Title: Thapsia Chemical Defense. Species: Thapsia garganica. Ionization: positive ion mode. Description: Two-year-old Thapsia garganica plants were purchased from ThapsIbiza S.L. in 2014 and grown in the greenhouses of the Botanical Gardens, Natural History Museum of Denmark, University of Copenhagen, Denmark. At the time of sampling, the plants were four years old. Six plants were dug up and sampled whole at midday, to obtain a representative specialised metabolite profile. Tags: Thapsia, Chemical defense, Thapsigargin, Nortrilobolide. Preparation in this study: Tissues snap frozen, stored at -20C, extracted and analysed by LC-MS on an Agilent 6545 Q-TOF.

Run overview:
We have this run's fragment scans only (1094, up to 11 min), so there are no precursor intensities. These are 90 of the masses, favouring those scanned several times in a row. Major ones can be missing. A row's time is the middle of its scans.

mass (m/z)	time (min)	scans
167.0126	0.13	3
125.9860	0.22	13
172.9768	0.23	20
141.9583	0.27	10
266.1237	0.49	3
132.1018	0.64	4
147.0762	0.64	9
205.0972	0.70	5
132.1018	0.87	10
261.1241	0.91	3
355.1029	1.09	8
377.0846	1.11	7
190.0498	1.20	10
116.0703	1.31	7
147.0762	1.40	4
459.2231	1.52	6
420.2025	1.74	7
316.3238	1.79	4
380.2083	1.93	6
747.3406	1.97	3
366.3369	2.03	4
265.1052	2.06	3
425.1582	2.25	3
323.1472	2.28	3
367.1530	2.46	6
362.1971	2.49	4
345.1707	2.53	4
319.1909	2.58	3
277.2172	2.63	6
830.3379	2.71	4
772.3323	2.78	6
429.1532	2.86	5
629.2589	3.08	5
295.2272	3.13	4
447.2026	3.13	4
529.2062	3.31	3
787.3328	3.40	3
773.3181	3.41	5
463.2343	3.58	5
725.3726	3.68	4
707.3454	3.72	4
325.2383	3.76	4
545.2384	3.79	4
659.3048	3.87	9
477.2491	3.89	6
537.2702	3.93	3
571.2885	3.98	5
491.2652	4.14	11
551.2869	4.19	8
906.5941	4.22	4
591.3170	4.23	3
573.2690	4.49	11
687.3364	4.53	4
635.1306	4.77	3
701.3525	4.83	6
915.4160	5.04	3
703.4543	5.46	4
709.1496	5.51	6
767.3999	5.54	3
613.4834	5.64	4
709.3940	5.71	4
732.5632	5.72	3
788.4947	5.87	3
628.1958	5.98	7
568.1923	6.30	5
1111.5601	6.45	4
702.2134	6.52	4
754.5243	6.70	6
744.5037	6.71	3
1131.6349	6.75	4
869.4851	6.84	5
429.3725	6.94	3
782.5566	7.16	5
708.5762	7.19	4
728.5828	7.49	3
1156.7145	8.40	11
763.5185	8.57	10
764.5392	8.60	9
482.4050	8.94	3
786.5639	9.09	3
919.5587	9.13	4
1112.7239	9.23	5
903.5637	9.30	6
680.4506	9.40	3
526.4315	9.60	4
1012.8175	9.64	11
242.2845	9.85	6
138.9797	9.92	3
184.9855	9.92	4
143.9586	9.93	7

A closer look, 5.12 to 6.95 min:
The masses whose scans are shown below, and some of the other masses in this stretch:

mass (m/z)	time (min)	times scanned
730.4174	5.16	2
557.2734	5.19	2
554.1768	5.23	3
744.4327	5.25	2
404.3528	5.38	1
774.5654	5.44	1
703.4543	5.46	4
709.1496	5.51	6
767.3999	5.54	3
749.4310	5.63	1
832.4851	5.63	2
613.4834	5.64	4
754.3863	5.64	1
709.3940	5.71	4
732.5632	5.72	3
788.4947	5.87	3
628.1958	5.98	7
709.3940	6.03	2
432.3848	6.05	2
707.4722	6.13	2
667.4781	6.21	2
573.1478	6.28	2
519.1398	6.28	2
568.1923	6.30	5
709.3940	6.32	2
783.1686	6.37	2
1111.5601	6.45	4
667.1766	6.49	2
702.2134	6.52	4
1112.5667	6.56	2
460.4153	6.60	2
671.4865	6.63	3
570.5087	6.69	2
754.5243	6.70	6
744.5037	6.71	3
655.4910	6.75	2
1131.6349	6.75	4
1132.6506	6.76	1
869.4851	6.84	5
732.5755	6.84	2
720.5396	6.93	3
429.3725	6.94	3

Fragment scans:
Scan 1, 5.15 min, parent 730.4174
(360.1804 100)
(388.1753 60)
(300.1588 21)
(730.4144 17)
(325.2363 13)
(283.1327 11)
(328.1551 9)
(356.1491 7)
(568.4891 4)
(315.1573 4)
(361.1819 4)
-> Tentative formulas, best first: C40H60NO11+, score 0.59. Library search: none.

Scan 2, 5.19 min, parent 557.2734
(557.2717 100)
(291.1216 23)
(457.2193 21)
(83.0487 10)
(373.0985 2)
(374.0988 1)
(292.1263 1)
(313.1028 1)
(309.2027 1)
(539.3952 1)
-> Likely formula C29H42O9 ([M+Na]+, ion C29H42NaO9+).

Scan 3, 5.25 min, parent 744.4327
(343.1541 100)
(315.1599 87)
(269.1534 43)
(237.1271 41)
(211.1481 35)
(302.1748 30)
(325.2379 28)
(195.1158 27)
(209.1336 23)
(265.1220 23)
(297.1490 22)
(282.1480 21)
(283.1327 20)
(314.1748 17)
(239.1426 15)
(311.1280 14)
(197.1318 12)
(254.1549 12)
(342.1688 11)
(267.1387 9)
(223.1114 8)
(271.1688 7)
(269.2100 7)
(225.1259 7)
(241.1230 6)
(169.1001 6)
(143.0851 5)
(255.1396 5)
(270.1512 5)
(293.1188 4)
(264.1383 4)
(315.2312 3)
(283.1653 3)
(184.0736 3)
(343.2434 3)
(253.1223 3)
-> Small ions: 169.1001 C13H13+, 143.0851 C11H11+. Tentative formulas, best first: C41H62NO11+, score 0.52. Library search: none.

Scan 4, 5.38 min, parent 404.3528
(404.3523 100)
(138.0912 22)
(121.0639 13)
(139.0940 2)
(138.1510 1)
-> Likely formula C26H45NO2 ([M+H]+, ion C26H46NO2+). Class: Phenols.

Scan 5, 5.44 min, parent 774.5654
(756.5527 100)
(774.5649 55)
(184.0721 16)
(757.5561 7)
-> Mass differences fit H2O to 756.5527. Likely formula C42H80NO9P ([M+H]+, ion C42H81NO9P+). Class: Glycerophospholipids.

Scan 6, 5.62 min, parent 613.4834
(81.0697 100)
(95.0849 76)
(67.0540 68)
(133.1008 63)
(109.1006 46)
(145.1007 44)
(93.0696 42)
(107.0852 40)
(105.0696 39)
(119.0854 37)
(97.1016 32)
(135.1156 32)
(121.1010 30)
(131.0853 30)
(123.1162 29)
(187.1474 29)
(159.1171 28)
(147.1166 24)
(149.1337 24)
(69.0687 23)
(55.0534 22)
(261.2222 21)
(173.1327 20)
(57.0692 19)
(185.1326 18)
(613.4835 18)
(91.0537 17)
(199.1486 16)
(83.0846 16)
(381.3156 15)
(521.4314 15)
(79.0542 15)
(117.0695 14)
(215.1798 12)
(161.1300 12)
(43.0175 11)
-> Likely formula C39H64O5 ([M+H]+, ion C39H65O5+). Class: Glycerolipids.

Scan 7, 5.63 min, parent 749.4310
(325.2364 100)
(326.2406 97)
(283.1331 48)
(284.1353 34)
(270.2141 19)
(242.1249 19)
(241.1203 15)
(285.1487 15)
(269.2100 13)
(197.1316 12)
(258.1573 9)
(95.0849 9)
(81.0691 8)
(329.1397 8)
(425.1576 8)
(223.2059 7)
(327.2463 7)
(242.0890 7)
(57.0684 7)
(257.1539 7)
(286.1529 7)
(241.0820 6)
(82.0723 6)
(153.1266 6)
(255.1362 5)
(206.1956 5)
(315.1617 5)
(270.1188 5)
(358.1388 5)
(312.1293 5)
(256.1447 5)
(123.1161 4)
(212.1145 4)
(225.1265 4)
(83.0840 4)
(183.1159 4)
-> Small ions: 95.0849 C7H11+, 81.0691 C6H9+. Formula: undetermined. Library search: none.

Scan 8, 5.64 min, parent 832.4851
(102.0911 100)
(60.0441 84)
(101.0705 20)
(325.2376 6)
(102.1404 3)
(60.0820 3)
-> Small ions: 102.0911 C5H12NO+, 101.0705 C4H9N2O+, 60.0441 C2H6NO+. Formula: undetermined. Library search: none.

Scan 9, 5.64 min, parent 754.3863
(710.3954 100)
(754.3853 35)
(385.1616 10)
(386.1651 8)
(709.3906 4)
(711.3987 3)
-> Mass differences fit CO2 to 710.3954. Tentative formulas, best first: C35H64NO12S2+, score 0.42. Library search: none.

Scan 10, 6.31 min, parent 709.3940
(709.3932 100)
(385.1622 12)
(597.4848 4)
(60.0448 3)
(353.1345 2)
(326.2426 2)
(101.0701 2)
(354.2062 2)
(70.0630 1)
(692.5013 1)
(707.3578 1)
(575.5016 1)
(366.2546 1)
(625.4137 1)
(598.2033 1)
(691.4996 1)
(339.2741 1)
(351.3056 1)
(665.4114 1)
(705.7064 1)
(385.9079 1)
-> Small ions: 101.0701 C4H9N2O+, 60.0448 C2H6NO+. Formula: undetermined. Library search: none.

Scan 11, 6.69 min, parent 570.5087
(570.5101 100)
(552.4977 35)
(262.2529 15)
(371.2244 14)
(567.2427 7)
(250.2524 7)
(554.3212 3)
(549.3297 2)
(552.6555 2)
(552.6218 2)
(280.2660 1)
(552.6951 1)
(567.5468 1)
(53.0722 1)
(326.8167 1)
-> Ion formula C34H68NO5+; adduct and structure open.

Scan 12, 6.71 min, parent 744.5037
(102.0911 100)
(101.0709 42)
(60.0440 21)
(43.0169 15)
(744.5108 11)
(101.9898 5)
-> Small ions: 102.0911 C5H12NO+, 101.0709 C4H9N2O+, 60.0440 C2H6NO+, 43.0169 C2H3O+. Formula: undetermined. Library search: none.

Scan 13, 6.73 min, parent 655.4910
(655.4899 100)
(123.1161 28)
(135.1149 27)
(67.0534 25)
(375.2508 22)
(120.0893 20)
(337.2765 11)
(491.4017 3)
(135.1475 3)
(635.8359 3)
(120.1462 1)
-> Small ions: 123.1161 C9H15+, 67.0534 C5H7+. Formula: undetermined. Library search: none.

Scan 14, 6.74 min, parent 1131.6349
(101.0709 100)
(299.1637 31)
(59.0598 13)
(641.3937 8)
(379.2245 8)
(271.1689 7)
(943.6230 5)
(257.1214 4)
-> Small ions: 101.0709 C4H9N2O+, 59.0598 C2H7N2+. Formula: undetermined. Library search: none.

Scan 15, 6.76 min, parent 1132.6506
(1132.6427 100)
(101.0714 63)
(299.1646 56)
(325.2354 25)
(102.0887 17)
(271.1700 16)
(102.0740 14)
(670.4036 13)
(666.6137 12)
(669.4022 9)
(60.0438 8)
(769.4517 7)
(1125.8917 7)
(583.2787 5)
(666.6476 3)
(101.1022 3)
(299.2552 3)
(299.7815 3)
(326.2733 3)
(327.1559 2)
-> Small ions: 101.0714 C4H9N2O+, 60.0438 C2H6NO+. Formula: undetermined. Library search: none.

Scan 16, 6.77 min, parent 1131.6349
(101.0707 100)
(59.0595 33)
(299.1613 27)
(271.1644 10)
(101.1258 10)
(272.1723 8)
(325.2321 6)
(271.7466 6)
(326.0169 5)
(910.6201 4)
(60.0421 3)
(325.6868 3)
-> Small ions: 101.0707 C4H9N2O+, 59.0595 C2H7N2+. Formula: undetermined. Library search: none.

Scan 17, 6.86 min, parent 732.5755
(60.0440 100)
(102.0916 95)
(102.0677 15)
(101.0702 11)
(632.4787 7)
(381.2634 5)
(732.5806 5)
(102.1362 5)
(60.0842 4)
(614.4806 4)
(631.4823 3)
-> Small ions: 102.0916 C5H12NO+, 101.0702 C4H9N2O+, 60.0440 C2H6NO+. Formula: undetermined. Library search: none.

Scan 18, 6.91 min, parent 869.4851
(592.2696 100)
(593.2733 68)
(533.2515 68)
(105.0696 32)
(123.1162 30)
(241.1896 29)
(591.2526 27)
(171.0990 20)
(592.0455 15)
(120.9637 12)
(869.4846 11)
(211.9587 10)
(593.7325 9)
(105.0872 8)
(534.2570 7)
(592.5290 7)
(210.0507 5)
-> Small ions: 123.1162 C9H15+, 105.0696 C8H9+. Formula: undetermined. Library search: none.

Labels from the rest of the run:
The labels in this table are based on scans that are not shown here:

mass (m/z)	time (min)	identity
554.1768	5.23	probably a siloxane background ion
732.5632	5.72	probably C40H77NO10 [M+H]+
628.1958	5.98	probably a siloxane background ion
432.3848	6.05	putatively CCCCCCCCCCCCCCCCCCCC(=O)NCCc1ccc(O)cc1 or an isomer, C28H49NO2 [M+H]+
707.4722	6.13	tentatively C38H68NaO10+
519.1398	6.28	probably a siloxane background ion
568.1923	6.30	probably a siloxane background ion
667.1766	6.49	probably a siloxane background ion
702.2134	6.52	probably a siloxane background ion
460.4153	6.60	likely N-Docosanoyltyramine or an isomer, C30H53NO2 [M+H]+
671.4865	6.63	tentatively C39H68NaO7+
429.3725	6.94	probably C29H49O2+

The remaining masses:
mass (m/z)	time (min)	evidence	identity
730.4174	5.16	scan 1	not assigned
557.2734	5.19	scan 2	probably C29H42O9 [M+Na]+
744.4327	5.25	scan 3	not assigned
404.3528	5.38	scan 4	probably C26H45NO2 [M+H]+
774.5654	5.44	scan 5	probably C42H80NO9P [M+H]+
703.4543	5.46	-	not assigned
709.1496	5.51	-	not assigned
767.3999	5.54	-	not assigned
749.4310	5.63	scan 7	not assigned
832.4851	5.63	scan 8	not assigned
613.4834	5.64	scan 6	probably C39H64O5 [M+H]+
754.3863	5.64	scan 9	not assigned
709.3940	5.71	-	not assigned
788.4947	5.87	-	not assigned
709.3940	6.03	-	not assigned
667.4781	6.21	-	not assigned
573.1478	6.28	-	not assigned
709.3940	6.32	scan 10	not assigned
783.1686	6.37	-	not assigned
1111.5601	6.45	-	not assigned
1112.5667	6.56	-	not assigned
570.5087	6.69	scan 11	C34H68NO5+
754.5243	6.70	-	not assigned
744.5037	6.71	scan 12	not assigned
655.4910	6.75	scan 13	not assigned
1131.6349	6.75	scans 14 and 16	not assigned
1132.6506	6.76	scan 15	not assigned
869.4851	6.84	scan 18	not assigned
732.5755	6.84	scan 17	not assigned
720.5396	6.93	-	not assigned